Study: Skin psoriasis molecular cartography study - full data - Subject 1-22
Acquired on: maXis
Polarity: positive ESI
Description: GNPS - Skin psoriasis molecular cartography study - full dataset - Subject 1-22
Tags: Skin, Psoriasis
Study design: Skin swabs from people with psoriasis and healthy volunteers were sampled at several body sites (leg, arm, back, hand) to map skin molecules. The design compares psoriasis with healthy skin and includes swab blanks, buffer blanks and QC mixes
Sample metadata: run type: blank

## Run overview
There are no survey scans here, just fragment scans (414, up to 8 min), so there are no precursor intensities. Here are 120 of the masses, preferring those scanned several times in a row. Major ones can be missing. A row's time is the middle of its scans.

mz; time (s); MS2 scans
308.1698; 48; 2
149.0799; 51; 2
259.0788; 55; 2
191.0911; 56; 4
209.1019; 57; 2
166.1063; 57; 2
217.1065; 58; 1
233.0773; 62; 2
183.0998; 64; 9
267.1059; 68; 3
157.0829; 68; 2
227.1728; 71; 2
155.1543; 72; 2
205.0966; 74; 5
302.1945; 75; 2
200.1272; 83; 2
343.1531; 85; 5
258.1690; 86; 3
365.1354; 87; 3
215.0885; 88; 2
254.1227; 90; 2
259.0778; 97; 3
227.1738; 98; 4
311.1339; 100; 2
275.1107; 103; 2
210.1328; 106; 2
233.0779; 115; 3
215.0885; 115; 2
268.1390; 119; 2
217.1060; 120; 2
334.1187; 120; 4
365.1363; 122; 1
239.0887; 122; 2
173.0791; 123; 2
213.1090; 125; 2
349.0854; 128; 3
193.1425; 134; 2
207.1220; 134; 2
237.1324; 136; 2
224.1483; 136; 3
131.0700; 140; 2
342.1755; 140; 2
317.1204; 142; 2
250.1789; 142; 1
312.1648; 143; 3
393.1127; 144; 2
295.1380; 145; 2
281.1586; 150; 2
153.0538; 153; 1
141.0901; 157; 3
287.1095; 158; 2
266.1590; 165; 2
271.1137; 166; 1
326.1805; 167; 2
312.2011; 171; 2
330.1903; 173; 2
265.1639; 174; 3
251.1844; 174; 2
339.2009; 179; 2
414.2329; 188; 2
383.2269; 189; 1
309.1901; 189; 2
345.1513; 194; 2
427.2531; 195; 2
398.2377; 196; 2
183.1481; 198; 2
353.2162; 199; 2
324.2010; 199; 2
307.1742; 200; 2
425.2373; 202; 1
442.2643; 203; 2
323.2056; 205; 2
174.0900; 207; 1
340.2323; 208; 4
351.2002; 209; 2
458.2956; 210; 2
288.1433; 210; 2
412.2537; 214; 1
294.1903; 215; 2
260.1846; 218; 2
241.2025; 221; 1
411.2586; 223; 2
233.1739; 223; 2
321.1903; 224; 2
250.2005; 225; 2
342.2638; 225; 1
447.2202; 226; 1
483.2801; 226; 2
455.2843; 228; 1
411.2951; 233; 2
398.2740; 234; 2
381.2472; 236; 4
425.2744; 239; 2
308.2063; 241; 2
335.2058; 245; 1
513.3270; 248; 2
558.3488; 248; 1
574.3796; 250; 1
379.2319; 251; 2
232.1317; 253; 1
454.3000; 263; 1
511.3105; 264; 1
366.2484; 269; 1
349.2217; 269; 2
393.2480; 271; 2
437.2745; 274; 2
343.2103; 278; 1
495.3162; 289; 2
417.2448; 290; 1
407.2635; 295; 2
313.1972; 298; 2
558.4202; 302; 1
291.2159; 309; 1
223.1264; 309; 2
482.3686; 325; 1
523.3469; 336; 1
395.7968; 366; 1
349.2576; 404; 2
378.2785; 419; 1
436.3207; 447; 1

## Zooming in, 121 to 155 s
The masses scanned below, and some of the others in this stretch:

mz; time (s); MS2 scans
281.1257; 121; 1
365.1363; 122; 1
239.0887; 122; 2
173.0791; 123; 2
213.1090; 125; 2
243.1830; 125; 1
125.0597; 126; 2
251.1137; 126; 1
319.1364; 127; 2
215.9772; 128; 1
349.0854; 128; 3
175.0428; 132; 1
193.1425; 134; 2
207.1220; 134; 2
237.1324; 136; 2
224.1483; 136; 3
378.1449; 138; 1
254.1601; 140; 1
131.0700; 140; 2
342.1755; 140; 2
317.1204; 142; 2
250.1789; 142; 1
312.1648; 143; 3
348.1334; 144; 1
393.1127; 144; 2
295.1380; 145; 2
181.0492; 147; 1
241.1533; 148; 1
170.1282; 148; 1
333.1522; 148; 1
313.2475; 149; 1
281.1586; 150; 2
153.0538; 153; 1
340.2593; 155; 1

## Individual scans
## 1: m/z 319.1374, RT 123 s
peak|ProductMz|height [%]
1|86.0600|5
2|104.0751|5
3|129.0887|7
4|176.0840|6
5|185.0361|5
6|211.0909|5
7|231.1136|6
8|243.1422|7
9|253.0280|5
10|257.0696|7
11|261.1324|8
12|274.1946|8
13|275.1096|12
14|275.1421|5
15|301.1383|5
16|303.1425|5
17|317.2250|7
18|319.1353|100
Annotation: Best ion formula, uncertain: C12H24NaO8+. This spectrum alone may not be enough to confirm it.

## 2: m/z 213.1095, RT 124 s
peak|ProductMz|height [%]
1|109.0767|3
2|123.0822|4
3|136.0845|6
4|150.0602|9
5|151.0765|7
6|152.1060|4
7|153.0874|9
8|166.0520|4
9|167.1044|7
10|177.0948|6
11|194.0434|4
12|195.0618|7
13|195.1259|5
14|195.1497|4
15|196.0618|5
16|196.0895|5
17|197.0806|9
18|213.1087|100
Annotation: Precursor loses CH2O2 to 167.1044, C2H4O2 to 153.0874.

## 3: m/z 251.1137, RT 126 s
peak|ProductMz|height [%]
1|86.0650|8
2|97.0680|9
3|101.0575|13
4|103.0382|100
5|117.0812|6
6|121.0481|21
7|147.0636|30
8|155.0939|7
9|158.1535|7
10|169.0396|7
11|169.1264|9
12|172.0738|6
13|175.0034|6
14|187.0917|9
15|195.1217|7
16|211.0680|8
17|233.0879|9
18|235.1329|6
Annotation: Low-mass fragments fit 103.0382 C4H7O3+. Ranked ion formulas (unconfirmed): C11H15N4O3+, score 0.23.

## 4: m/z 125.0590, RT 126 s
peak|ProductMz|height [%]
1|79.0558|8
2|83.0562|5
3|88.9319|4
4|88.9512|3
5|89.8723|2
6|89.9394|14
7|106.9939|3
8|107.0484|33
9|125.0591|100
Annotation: Ion C7H9O2+, likely [M+H]+ of C7H8O2; structure open.

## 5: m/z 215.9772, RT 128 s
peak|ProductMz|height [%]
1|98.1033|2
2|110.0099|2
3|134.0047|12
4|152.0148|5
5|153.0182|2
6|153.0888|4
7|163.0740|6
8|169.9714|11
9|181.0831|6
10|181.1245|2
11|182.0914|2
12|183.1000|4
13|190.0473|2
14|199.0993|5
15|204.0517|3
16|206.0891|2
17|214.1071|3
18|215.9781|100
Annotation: Tentatively 2-Benzothiazolesulfonic acid, O=S(=O)(O)c1nc2ccccc2s1 (C7H5NO3S2, [M+H]+).

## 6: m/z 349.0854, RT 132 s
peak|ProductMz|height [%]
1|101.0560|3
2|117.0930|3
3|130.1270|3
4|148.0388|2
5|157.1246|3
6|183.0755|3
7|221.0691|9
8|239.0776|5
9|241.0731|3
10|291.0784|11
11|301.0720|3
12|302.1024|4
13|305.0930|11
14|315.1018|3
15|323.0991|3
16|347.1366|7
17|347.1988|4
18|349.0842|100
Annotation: Ranked ion formulas (unconfirmed): C16H17N2O5S+, score 0.20.

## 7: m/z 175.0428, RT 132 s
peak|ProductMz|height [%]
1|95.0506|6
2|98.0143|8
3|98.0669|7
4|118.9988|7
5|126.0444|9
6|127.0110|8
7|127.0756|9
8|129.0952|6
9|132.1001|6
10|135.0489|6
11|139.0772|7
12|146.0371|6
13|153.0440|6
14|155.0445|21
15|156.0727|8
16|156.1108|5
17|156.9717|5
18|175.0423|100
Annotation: Not annotated.

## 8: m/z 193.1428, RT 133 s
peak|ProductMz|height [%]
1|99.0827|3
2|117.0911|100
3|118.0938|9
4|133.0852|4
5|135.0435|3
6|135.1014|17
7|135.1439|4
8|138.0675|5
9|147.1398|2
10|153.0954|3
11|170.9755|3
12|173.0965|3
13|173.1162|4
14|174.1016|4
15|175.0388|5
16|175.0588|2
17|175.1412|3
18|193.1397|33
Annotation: Best ion formula, uncertain: C9H21O4+. This scan alone may not settle the call.
Fragment ions: 117.0911 C6H13O2+ loss of C3H8O2 | 135.1014 C6H15O3+ loss of C3H6O

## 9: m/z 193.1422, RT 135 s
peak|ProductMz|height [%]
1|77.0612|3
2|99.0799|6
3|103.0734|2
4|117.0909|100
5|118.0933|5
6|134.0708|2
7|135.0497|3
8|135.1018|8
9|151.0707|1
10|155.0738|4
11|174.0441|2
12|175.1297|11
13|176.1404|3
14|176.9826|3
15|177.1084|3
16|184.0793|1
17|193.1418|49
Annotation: Best ion formula, uncertain: C9H21O4+. This scan alone may not settle the call.
Fragment ions: 99.0799 C6H11O+ | 117.0909 C6H13O2+ loss of C3H8O2 | 135.1018 C6H15O3+ loss of C3H6O | 193.1418 C9H21O4+ precursor

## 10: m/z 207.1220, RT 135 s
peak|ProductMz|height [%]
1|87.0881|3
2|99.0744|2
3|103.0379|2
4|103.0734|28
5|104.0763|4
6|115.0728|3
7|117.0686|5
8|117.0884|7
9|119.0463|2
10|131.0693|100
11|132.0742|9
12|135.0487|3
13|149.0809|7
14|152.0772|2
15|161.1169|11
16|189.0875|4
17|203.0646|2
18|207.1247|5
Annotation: Ion C9H19O5+, likely [M+H]+ of C9H18O5; structure open. This scan alone may not settle the call.
Possible structures for C9H18O5 [M+H]+ (probability): 15% 2-(2-hydroxypropoxy)propyl 2-hydroxypropanoate, CC(O)COC(C)COC(=O)C(C)O | 3% CC(O)COCC(C)OC(=O)C(C)O (in silico) | 82% something else
Fragment ions: 117.0686 C9H9+ | 131.0693 C6H11O3+ loss of C3H8O2 | 149.0809 C6H13O4+ loss of C3H6O | 161.1169 C8H17O3+ loss of CH2O2 | 207.1247 C9H19O5+ precursor

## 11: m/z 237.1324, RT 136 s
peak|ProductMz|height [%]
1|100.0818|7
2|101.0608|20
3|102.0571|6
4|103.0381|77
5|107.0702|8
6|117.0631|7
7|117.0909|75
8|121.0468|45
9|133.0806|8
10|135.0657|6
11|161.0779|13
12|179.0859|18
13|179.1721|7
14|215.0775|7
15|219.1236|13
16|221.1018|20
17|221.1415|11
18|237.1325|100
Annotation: Ion C10H21O6+, likely [M+H]+ of C10H20O6; structure open. This scan alone may not settle the call.
Fragment ions: 101.0608 C5H9O2+ | 103.0381 C4H7O3+ | 107.0702 C4H11O3+ | 117.0909 C6H13O2+ | 135.0657 C5H11O4+ | 219.1236 C10H19O5+ loss of H2O | 221.1018 C9H17O6+ loss of CH4 | 237.1325 C10H21O6+ precursor

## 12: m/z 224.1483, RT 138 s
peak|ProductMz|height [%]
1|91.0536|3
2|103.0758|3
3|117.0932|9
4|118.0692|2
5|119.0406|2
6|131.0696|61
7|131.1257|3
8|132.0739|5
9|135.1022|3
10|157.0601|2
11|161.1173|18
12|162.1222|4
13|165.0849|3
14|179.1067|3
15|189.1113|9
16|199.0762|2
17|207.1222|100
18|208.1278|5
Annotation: Comes out with scan 10, and together they fit one molecule, C9H18O5, as [M+H]+ there and [M+NH4]+ here. That would make the ion C9H22NO5+.
Fragment ions: 131.0696 C6H11O3+ | 161.1173 C8H17O3+ loss of CH5NO2 | 189.1113 C9H17O4+ loss of H2O + NH3 | 207.1222 C9H19O5+ loss of NH3

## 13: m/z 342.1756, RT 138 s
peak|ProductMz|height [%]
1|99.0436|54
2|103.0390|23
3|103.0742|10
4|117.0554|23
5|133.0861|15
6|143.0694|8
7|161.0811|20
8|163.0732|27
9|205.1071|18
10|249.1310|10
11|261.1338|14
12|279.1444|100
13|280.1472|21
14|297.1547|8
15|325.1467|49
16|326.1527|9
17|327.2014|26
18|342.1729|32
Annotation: Ion C13H28NO9+, likely [M+NH4]+ of C13H24O9; structure open.
Fragment ions: 99.0436 C5H7O2+ | 103.0390 C4H7O3+ | 103.0742 C5H11O2+ | 117.0554 C5H9O3+ | 133.0861 C6H13O3+ | 143.0694 C7H11O3+ | 161.0811 C7H13O4+ | 205.1071 C9H17O5+ | 261.1338 C12H21O6+ | 279.1444 C12H23O7+ loss of CH5NO2 | 297.1547 C12H25O8+ loss of CH3NO | 325.1467 C13H25O9+ loss of NH3 | 342.1729 C13H28NO9+ precursor

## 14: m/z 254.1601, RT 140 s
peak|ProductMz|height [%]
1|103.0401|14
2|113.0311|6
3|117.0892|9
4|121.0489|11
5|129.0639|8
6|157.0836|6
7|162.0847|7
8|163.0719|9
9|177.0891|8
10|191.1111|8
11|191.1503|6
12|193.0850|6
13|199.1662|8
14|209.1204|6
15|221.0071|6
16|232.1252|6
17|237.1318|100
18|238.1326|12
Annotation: Appears at about the same time as scan 11, and the two masses fit one molecule, C10H20O6, as [M+H]+ there and [M+NH4]+ here. The ion is then C10H24NO6+.
Fragment ions: 121.0489 C4H9O4+ | 237.1318 C10H21O6+ loss of NH3

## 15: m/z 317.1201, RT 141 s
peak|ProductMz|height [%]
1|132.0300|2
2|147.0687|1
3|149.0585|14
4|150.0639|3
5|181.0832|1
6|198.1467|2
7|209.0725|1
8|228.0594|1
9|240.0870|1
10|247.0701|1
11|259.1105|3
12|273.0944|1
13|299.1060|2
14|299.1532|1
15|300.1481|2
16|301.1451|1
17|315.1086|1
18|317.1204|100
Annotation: Best ion formula, uncertain: C14H21O8+. This scan alone may not settle the call.
Fragment ions: 149.0585 C9H9O2+ | 317.1204 C14H21O8+ precursor

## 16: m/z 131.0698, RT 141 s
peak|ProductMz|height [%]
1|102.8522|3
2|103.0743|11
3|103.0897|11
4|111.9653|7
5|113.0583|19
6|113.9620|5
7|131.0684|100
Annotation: Precursor loses H2O to 113.0583, CO to 103.0743.

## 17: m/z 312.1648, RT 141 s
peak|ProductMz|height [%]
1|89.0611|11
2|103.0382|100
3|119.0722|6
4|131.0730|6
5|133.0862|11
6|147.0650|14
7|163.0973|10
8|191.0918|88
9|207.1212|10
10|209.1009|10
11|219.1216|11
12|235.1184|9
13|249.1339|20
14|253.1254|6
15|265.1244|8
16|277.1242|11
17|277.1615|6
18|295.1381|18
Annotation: Ion C12H26NO8+, likely [M+NH4]+ of C12H22O8; structure open. Class: Carboxylic acids and derivatives.
Possible structures for C12H22O8 [M+NH4]+ (probability): 30% O=CCOCCOCCOCCOCCOCC(=O)O | 7% CC(=O)OCCOCCOCCOCCOCC(=O)O | 63% something else
Fragment ions: 103.0382 C4H7O3+ | 133.0862 C6H13O3+ | 147.0650 C6H11O4+ | 163.0973 C7H15O4+ | 191.0918 C8H15O5+ | 207.1212 C9H19O5+ | 209.1009 C8H17O6+ | 219.1216 C10H19O5+ loss of C2H7NO3 | 235.1184 C10H19O6+ loss of C2H7NO2 | 249.1339 C11H21O6+ loss of CH5NO2 | 295.1381 C12H23O8+ loss of NH3

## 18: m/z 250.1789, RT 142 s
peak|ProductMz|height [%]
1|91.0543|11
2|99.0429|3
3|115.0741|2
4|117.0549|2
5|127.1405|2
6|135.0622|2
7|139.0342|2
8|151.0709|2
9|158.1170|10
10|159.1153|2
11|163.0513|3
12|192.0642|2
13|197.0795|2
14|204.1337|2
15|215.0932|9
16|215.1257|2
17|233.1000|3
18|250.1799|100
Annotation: Best ion formula, uncertain: C15H24NO2+.

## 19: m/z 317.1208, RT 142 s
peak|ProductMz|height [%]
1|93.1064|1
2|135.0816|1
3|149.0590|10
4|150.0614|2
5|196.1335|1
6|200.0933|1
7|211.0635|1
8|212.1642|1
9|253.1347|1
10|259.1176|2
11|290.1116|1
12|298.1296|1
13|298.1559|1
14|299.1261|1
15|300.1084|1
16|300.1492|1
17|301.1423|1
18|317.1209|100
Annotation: Comes out with scan 17, and together they fit one molecule, C12H22O8, as [M+NH4]+ there and [M+Na]+ here. From this scan alone: Best ion formula, uncertain: C14H21O8+. This scan alone may not settle the call.
Fragment ions: 149.0590 C9H9O2+ | 259.1176 C12H19O6+ loss of C2H2O2 | 317.1209 C14H21O8+ precursor

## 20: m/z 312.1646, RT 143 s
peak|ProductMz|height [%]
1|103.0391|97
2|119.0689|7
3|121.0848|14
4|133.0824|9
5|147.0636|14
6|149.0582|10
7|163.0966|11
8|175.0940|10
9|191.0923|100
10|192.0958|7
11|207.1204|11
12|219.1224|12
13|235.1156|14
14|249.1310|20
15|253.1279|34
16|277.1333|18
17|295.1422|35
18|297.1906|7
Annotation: Ion C12H26NO8+, likely [M+NH4]+ of C12H22O8; structure open. Class: Carboxylic acids and derivatives.
Possible structures for C12H22O8 [M+NH4]+ (probability): 30% O=CCOCCOCCOCCOCCOCC(=O)O | 7% CC(=O)OCCOCCOCCOCCOCC(=O)O | 63% something else
Fragment ions: 103.0391 C4H7O3+ | 121.0848 C5H13O3+ | 163.0966 C7H15O4+ | 191.0923 C8H15O5+ | 219.1224 C10H19O5+ loss of C2H7NO3 | 235.1156 C10H19O6+ loss of C2H7NO2 | 253.1279 C10H21O7+ loss of C2H5NO

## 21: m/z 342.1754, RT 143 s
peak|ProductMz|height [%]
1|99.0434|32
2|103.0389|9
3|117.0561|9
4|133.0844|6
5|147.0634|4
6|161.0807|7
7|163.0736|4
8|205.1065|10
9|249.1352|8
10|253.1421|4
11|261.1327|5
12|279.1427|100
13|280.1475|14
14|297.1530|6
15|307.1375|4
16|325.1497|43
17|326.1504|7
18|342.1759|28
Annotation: Ion C13H28NO9+, likely [M+NH4]+ of C13H24O9; structure open.
Fragment ions: 99.0434 C5H7O2+ | 103.0389 C4H7O3+ | 161.0807 C7H13O4+ | 205.1065 C9H17O5+ | 261.1327 C12H21O6+ | 279.1427 C12H23O7+ loss of CH5NO2 | 297.1530 C12H25O8+ loss of CH3NO | 325.1497 C13H25O9+ loss of NH3 | 342.1759 C13H28NO9+ precursor

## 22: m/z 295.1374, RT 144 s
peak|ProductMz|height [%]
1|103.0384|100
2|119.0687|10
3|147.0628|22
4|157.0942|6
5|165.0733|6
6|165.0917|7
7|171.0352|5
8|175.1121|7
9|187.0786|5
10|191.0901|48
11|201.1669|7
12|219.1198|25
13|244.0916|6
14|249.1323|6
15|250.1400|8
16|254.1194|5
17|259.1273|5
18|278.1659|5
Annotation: Elutes with scan 17, and the two masses fit one molecule, C12H22O8, as [M+NH4]+ there and [M+H]+ here. That would make the ion C12H23O8+.
Fragment ions: 103.0384 C4H7O3+ | 165.0917 C10H13O2+ | 191.0901 C8H15O5+ | 249.1323 C11H21O6+ loss of CH2O2

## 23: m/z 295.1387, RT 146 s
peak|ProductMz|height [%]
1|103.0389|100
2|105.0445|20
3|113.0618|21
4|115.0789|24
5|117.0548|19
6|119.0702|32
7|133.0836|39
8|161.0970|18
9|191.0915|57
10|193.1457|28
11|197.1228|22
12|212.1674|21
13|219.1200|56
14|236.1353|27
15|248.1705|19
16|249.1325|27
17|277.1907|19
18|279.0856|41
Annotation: Comes out with scan 17, and together they fit one molecule, C12H22O8, as [M+NH4]+ there and [M+H]+ here. So this ion is probably C12H23O8+.

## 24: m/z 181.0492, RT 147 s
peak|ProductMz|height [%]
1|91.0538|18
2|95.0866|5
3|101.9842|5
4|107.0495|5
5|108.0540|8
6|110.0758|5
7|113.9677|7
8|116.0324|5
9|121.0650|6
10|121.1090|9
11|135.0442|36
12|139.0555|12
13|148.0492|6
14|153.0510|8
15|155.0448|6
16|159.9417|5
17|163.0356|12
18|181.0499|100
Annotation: Ion C9H9O4+, likely [M+H]+ of C9H8O4; structure open.

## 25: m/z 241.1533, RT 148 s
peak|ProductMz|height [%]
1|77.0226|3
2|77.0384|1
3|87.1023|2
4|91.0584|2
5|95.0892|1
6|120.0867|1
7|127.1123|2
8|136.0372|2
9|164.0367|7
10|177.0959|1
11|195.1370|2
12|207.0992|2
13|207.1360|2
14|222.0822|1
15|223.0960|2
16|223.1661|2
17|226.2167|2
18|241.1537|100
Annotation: Low-mass fragments fit 127.1123 C8H15O+, 77.0384 C6H5+, 77.0226 C2H5O3+.

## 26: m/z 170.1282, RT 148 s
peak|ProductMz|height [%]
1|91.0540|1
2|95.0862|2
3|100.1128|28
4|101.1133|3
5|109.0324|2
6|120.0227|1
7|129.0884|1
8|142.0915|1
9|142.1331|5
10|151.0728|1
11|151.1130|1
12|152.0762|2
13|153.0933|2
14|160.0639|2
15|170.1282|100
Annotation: Precursor loses CO to 142.1331. Low-mass fragments fit 142.1331 C7H16N3+, 100.1128 C6H14N+, 95.0862 C7H11+. Ranked ion formulas (unconfirmed): C8H16N3O+, score 0.19.

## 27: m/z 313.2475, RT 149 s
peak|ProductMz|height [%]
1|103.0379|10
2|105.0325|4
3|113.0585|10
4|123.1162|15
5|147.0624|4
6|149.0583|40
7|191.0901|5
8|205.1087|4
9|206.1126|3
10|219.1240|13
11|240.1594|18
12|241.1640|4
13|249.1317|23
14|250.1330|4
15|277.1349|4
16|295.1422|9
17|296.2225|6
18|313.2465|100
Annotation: Precursor loses NH3 to 296.2225. Low-mass fragments fit 123.1162 C9H15+, 103.0379 C4H7O3+.

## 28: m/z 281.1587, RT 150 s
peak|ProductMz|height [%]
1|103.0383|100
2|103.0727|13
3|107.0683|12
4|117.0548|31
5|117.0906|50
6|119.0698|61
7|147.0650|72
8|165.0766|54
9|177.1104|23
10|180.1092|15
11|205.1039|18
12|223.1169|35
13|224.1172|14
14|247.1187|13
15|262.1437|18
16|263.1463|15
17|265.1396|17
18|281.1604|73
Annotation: Ion C12H25O7+, likely [M+H]+ of C12H24O7; structure open.
Fragment ions: 103.0383 C4H7O3+ | 117.0548 C5H9O3+ | 117.0906 C6H13O2+ | 119.0698 C5H11O3+ | 147.0650 C6H11O4+ | 165.0766 C6H13O5+ | 223.1169 C9H19O6+ loss of C3H6O | 247.1187 C11H19O6+ | 281.1604 C12H25O7+ precursor

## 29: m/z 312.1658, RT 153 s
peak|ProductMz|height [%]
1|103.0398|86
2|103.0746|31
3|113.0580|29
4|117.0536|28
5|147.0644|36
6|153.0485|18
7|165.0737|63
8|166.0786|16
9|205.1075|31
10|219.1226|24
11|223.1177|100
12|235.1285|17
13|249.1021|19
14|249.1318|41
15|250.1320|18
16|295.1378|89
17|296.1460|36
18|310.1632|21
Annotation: Ion C12H26NO8+, likely [M+NH4]+ of C12H22O8; structure open. This scan alone may not settle the call.
Possible structures for C12H22O8 [M+NH4]+ (probability): 21% O=CCOCCOCCOCCOCCOCC(=O)O | 5% CC(=O)OCCOCCOCCOCCOCC(=O)O | 74% something else
Fragment ions: 103.0398 C4H7O3+ | 103.0746 C5H11O2+ | 117.0536 C5H9O3+ | 147.0644 C6H11O4+ | 205.1075 C9H17O5+ | 219.1226 C10H19O5+ loss of C2H7NO3 | 223.1177 C9H19O6+ loss of C3H7NO2 | 249.1318 C11H21O6+ loss of CH5NO2 | 295.1378 C12H23O8+ loss of NH3

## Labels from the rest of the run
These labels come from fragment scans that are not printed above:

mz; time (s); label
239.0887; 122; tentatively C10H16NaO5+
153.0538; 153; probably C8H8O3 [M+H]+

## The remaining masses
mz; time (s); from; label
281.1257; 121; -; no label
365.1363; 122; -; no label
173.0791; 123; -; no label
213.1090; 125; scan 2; no label
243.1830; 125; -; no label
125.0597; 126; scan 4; probably C7H8O2 [M+H]+
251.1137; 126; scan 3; no label
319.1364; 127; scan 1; tentatively C12H24NaO8+
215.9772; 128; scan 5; tentatively 2-Benzothiazolesulfonic acid, C7H5NO3S2 [M+H]+, usually a lab contaminant
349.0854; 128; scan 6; no label
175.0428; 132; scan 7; no label
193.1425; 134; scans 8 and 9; tentatively C9H21O4+
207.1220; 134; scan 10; probably C9H18O5 [M+H]+
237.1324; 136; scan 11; probably C10H20O6 [M+H]+
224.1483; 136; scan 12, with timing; probably [M+NH4]+ of the molecule that gives 207.1220 (C9H18O5)
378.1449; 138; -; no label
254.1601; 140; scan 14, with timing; probably [M+NH4]+ of the molecule that gives 237.1324 (C10H20O6)
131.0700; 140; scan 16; no label
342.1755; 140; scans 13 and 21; probably C13H24O9 [M+NH4]+
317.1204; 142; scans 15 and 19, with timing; tentatively C14H21O8+, though it may just be [M+Na]+ of the molecule that gives 312.1648 (C12H22O8)
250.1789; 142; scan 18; tentatively C15H24NO2+
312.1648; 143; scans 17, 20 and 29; probably C12H22O8 [M+NH4]+
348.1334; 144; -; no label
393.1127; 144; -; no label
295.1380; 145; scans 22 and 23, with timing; probably [M+H]+ of the molecule that gives 312.1648 (C12H22O8)
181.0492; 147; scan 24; probably C9H8O4 [M+H]+
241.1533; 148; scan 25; no label
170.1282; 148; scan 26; no label
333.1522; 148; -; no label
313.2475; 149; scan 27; no label
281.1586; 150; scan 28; probably C12H24O7 [M+H]+
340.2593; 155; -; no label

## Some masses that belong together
- At 134 s, 2 masses probably come from one molecule, C9H18O5: 207.1220 [M+H]+ and 224.1483 [M+NH4]+.
- At 136 s, 2 masses probably come from one molecule, C10H20O6: 237.1324 [M+H]+ and 254.1601 [M+NH4]+.
- At 143 s, 2 masses probably come from one molecule, C12H22O8: 312.1648 [M+NH4]+ and 295.1380 [M+H]+.